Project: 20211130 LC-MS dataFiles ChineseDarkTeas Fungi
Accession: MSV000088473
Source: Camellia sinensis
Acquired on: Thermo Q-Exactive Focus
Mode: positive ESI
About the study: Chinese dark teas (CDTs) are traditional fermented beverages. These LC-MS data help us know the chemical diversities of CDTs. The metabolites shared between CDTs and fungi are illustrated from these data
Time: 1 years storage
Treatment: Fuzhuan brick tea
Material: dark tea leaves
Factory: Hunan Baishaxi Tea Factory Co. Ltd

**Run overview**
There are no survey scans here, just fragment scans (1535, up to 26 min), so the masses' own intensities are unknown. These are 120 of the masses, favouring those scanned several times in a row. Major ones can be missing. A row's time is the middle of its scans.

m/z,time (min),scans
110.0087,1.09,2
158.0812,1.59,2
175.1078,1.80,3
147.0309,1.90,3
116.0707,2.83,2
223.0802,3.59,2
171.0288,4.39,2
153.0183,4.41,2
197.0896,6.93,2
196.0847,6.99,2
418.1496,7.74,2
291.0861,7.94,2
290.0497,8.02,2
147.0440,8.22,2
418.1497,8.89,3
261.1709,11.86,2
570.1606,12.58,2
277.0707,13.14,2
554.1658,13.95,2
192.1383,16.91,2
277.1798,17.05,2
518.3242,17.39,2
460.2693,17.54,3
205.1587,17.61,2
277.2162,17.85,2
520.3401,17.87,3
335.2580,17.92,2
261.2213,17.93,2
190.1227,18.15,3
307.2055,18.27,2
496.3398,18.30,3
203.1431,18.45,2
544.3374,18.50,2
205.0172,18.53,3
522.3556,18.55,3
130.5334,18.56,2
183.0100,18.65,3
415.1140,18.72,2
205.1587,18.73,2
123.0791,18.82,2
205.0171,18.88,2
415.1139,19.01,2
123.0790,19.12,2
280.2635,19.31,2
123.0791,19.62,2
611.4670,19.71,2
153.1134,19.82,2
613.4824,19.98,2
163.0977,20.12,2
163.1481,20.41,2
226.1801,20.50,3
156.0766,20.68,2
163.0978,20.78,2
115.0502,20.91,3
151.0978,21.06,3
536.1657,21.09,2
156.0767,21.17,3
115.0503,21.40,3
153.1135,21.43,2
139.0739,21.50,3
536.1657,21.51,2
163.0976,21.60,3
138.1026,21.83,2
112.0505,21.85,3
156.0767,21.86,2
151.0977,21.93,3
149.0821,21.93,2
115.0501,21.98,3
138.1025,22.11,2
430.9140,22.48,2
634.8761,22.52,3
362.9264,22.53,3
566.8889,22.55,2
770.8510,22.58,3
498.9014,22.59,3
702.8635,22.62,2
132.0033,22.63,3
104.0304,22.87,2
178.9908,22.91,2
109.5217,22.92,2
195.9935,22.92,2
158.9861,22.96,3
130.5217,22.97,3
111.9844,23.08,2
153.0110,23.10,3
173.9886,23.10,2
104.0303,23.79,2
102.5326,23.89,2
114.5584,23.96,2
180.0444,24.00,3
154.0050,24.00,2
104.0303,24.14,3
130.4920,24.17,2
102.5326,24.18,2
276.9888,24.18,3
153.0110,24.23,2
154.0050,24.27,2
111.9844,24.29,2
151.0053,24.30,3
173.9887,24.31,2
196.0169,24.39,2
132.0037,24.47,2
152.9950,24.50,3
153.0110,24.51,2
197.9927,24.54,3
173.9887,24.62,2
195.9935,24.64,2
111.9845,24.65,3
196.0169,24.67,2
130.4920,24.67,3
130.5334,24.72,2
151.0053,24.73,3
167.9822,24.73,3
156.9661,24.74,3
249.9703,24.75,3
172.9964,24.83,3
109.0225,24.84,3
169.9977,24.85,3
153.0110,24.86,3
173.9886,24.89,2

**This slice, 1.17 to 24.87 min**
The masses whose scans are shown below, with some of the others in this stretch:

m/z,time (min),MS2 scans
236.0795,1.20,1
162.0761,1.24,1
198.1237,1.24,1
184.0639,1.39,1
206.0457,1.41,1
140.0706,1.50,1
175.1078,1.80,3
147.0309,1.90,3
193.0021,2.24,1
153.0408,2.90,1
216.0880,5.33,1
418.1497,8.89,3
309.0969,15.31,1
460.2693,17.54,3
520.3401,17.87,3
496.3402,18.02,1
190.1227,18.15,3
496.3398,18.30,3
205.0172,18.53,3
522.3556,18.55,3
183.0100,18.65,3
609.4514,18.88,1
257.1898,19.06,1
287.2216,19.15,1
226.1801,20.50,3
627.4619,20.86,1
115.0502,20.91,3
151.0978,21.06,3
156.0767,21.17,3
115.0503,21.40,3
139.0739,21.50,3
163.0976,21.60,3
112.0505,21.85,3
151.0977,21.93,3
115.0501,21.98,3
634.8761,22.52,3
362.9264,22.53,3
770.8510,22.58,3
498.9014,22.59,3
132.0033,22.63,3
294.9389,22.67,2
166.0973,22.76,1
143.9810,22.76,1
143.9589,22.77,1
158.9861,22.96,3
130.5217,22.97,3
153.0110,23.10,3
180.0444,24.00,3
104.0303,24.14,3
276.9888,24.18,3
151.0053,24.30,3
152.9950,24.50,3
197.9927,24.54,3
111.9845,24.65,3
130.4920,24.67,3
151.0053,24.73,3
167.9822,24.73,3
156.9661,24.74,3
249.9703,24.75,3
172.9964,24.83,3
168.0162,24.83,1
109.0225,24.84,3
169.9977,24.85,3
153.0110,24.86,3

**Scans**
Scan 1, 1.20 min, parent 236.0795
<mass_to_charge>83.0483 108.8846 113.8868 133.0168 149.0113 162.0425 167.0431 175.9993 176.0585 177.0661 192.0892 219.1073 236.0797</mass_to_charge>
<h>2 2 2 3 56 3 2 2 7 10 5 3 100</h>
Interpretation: The ion is C9H15KN3O2+. Another ion of the same compound would help confirm this.
Assigned peaks: 133.0168 C5H6KN2+; 149.0113 C5H6KN2O+ (C4H9NO lost); 162.0425 C6H9KN3+ (C3H6O2 lost); 176.0585 C7H11KN3+ (C2H4O2 lost); 192.0892 C8H15KN3+ (CO2 lost); 236.0797 C9H15KN3O2+ precursor

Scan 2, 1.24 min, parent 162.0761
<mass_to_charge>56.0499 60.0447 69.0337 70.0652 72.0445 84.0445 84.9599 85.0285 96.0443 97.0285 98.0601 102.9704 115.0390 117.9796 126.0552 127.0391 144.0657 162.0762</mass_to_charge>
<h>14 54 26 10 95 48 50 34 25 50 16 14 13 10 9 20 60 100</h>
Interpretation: The ion is C6H12NO4+.
Assigned peaks: 56.0499 C3H6N+; 60.0447 C2H6NO+; 69.0337 C4H5O+ (C2H7NO3 lost); 70.0652 C4H8N+ (C2H4O4 lost); 72.0445 C3H6NO+ (C3H6O3 lost); 84.0445 C4H6NO+ (C2H6O3 lost); 85.0285 C4H5O2+ (C2H7NO2 lost); 96.0443 C5H6NO+; 97.0285 C5H5O2+; 98.0601 C5H8NO+ (CH2O2 + H2O lost); 115.0390 C5H7O3+ (CH5NO lost); 126.0552 C6H8NO2+ (2 H2O lost); 127.0391 C6H7O3+ (H2O + NH3 lost); 144.0657 C6H10NO3+ (H2O lost); 162.0762 C6H12NO4+ precursor

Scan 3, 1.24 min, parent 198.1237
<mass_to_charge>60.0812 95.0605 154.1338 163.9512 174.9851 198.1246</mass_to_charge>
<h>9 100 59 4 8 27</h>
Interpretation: The ion is C9H16N3O2+.
Chance of each structure for C9H15N3O2 [M+H]+: 0.36 Hercynine, C[N+](C)(C)C(Cc1cnc[nH]1)C(=O)[O-]; 0.03 CC(CC(=O)O)NCCc1c[nH]cn1; 0.61 other
Assigned peaks: 60.0812 C3H10N+; 95.0605 C5H7N2+; 154.1338 C8H16N3+ (CO2 lost); 198.1246 C9H16N3O2+ precursor

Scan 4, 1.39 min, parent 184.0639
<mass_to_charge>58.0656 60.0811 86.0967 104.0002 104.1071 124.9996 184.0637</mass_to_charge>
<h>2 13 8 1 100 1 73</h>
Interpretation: The ion is C5H14NO4S+. Likely class: Organic sulfuric acids and derivatives.
Assigned peaks: 60.0811 C3H10N+; 86.0967 C5H12N+ (H2O4S lost); 104.1071 C5H14NO+ (SO3 lost); 184.0637 C5H14NO4S+ precursor

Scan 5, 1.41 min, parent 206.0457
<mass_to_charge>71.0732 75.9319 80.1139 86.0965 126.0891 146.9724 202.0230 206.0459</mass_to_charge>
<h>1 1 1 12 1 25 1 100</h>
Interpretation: [M+Na]+ of C5H13NO4S, probably choline sulfate, C[N+](C)(C)CCOS(=O)(=O)[O-]. Likely class: Organic sulfuric acids and derivatives.
Chance of each structure for C5H13NO4S [M+Na]+: 0.80 choline sulfate, C[N+](C)(C)CCOS(=O)(=O)[O-]; 0.20 other
Assigned peaks: 86.0965 C5H12N+; 126.0891 C5H13NNaO+ (SO3 lost); 146.9724 C2H4NaO4S+ (C3H9N lost); 206.0459 C5H13NNaO4S+ precursor

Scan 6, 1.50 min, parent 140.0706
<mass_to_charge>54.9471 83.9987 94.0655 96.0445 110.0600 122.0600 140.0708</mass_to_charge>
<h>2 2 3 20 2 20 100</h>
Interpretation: C7H10NO2+; most likely C7H9NO2 as [M+H]+. No structure assigned.
Assigned peaks: 94.0655 C6H8N+ (CH2O2 lost); 96.0445 C5H6NO+ (C2H4O lost); 110.0600 C6H8NO+ (CH2O lost); 122.0600 C7H8NO+ (H2O lost); 140.0708 C7H10NO2+ precursor

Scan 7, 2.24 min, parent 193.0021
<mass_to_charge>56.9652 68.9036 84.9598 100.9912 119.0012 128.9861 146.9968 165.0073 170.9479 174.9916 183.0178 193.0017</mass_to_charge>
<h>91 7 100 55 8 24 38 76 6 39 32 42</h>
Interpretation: Likely calcium adduct ion: CaC4H9O6+.

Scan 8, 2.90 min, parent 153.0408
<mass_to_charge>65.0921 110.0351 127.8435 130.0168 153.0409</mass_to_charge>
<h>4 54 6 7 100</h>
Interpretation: C5H5N4O2+; most likely C5H4N4O2 as [M+H]+. No structure assigned.
Chance of each structure for C5H4N4O2 [M+H]+: 0.32 Oxypurinol, O=c1nc2[nH][nH]cc-2c(=O)[nH]1; 0.68 other
Assigned peaks: 110.0351 C4H4N3O+ (HNCO lost); 153.0409 C5H5N4O2+ precursor

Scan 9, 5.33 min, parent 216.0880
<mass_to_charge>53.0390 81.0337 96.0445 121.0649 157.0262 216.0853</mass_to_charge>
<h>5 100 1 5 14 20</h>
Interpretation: C10H10N5O+; most likely C10H9N5O as [M+H]+. No structure assigned.
Chance of each structure for C10H9N5O [M+H]+: 0.21 kinetin, c1coc(CNc2[nH]cnc3ncnc2-3)c1; 0.05 N-(furan-2-ylmethyl)-1H-pyrazolo[5,4-d]pyrimidin-4-amine, c1coc(CN=c2ncnc3[nH][nH]cc2-3)c1; 0.74 other
Assigned peaks: 53.0390 C4H5+; 81.0337 C5H5O+

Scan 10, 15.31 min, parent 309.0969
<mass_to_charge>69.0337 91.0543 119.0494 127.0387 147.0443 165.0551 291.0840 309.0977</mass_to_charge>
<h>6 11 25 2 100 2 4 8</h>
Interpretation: The ion is C15H17O7+. Likely class: Cinnamic acids and derivatives.
Assigned peaks: 69.0337 C4H5O+; 91.0543 C7H7+; 119.0494 C8H7O+; 147.0443 C9H7O2+; 309.0977 C15H17O7+ precursor

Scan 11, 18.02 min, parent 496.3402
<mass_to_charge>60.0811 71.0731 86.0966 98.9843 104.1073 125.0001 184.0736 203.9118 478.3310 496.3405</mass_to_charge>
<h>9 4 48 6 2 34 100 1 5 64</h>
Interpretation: The ion is C24H51NO7P+. Likely class: Glycerophospholipids.
Assigned peaks: 60.0811 C3H10N+; 86.0966 C5H12N+; 98.9843 H4O4P+; 125.0001 C2H6O4P+; 184.0736 C5H15NO4P+; 478.3310 C24H49NO6P+ (H2O lost); 496.3405 C24H51NO7P+ precursor

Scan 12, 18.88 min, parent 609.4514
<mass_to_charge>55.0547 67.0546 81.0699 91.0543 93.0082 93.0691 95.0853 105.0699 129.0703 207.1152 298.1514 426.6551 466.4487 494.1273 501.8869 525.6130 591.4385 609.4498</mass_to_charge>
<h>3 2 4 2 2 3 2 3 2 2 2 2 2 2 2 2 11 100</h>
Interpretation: Ion formula probably C39H61O5+.

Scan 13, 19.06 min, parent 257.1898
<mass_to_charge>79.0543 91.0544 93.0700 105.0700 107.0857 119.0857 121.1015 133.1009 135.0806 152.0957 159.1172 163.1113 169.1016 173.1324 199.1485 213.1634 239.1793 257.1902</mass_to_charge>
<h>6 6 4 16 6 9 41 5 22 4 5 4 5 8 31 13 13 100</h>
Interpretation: The ion is C18H25O+.
Assigned peaks: 79.0543 C6H7+; 91.0544 C7H7+; 93.0700 C7H9+; 105.0700 C8H9+; 107.0857 C8H11+; 119.0857 C9H11+; 121.1015 C9H13+; 133.1009 C10H13+; 135.0806 C9H11O+; 159.1172 C12H15+ (C6H10O lost); 163.1113 C11H15O+ (C7H10 lost); 169.1016 C13H13+ (C5H12O lost); 173.1324 C13H17+ (C5H8O lost); 199.1485 C15H19+ (C3H6O lost); 213.1634 C16H21+ (C2H4O lost); 239.1793 C18H23+ (H2O lost); 257.1902 C18H25O+ precursor

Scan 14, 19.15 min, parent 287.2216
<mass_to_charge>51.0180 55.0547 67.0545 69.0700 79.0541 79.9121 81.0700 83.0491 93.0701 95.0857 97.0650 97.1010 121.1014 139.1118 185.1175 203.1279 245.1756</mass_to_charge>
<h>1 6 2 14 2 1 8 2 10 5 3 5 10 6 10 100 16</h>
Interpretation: C16H31O4+; most likely C16H30O4 as [M+H]+. No structure assigned. Likely class: Fatty Acyls.
Assigned peaks: 55.0547 C4H7+; 69.0700 C5H9+; 81.0700 C6H9+; 93.0701 C7H9+; 95.0857 C7H11+; 97.1010 C7H13+; 121.1014 C9H13+; 139.1118 C9H15O+; 185.1175 C10H17O3+; 203.1279 C10H19O4+ (C6H12 lost); 245.1756 C13H25O4+ (C3H6 lost)

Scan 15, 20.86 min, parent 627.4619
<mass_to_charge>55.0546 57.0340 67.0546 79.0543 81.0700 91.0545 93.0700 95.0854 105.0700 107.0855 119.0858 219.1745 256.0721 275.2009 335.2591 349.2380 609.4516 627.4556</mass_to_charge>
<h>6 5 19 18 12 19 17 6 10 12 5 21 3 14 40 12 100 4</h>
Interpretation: Ion formula probably C39H63O6+.
Assigned peaks: 55.0546 C4H7+; 57.0340 C3H5O+; 67.0546 C5H7+; 79.0543 C6H7+; 81.0700 C6H9+; 91.0545 C7H7+; 93.0700 C7H9+; 95.0854 C7H11+; 105.0700 C8H9+; 107.0855 C8H11+; 119.0858 C9H11+; 219.1745 C15H23O+; 275.2009 C18H27O2+; 335.2591 C21H35O3+; 349.2380 C21H33O4+; 609.4516 C39H61O5+ (H2O lost); 627.4556 C39H63O6+ precursor

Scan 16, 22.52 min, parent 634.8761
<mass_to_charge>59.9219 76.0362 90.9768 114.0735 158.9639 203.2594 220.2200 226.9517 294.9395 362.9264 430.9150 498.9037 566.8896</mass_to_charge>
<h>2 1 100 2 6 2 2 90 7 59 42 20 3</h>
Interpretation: Reads as salt cluster ion.

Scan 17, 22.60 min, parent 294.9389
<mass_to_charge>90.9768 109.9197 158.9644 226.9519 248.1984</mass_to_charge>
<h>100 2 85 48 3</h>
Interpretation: Reads as salt cluster ion.

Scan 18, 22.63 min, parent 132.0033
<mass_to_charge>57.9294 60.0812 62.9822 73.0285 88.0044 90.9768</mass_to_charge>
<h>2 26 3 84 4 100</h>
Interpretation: Likely salt cluster ion: C3H4NO2Na2+.

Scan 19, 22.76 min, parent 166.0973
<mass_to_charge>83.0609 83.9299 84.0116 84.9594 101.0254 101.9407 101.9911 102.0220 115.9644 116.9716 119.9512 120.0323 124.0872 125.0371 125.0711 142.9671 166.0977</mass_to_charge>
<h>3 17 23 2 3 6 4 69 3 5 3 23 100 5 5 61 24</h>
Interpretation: Ion formula probably C8H12N3O+. This spectrum alone may not be enough to confirm it.
Assigned peaks: 120.0323 C6H4N2O+•; 124.0872 C6H10N3+ (C2H2O lost); 125.0711 C6H9N2O+ (C2H3N lost); 166.0977 C8H12N3O+ precursor

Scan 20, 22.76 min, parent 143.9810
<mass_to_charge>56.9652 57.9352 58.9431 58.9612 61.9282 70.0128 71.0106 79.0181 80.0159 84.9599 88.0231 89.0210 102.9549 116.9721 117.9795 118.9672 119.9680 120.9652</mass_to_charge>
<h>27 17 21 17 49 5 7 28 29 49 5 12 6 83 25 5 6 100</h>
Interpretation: Reads as inorganic or metal-containing ion.

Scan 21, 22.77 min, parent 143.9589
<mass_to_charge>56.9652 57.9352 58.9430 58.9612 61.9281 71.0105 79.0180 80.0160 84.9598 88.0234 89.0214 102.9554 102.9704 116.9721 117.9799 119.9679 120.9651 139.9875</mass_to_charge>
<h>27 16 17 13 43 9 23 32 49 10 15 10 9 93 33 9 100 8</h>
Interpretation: Reads as inorganic or metal-containing ion.

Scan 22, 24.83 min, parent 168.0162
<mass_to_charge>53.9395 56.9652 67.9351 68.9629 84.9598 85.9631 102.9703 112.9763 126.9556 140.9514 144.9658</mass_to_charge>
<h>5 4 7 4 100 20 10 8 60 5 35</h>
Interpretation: Reads as inorganic or metal-containing ion.

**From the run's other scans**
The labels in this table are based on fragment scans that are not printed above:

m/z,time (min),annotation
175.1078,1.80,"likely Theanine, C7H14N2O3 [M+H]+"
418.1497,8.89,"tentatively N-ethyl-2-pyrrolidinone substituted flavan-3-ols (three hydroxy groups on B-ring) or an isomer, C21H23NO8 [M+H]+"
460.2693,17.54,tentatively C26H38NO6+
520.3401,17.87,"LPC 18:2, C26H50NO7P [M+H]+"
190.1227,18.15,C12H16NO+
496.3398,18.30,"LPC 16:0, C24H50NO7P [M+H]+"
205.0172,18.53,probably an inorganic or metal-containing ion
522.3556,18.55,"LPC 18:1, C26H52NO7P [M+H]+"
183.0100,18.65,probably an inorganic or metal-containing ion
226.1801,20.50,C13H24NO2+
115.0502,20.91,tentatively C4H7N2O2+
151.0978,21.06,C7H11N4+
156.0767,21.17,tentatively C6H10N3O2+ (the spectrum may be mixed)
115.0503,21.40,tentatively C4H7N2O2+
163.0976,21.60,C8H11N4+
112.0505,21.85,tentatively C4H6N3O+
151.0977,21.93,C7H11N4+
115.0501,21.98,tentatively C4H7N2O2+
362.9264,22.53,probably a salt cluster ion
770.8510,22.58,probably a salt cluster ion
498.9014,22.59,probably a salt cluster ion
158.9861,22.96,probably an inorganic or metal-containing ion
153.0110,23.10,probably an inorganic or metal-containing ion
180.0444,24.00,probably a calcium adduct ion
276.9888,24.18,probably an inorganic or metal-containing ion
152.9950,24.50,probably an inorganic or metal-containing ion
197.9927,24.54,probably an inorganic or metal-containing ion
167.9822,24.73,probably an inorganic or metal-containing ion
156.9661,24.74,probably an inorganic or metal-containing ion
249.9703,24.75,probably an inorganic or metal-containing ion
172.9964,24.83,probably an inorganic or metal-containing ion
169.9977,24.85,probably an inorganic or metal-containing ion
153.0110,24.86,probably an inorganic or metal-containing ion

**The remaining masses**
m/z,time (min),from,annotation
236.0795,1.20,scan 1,probably C9H15KN3O2+
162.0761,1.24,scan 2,C6H12NO4+
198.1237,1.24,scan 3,C9H16N3O2+
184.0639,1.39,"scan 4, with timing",probably [M+H]+ of the molecule that gives 206.0457 (likely choline sulfate)
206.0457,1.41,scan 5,"likely choline sulfate, C5H13NO4S [M+Na]+"
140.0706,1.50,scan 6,probably C7H9NO2 [M+H]+
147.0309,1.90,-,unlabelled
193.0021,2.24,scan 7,probably a calcium adduct ion
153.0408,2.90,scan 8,probably C5H4N4O2 [M+H]+
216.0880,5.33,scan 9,probably C10H9N5O [M+H]+
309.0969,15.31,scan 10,C15H17O7+
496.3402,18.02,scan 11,C24H51NO7P+
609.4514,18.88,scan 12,tentatively C39H61O5+
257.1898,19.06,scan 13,C18H25O+
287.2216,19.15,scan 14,probably C16H30O4 [M+H]+
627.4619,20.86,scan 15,tentatively C39H63O6+
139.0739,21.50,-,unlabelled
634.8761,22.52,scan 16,probably a salt cluster ion
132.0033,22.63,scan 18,probably a salt cluster ion
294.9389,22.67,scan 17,probably a salt cluster ion
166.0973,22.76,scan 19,tentatively C8H12N3O+
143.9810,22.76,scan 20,probably an inorganic or metal-containing ion
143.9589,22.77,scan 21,probably an inorganic or metal-containing ion
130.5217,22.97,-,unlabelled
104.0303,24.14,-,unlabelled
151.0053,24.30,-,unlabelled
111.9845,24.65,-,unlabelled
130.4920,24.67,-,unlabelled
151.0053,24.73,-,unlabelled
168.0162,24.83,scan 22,probably an inorganic or metal-containing ion
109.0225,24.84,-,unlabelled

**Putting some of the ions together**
- At 1.41 min, 2 masses probably come from one molecule, likely choline sulfate (C5H13NO4S): 206.0457 [M+Na]+ and 184.0639 [M+H]+.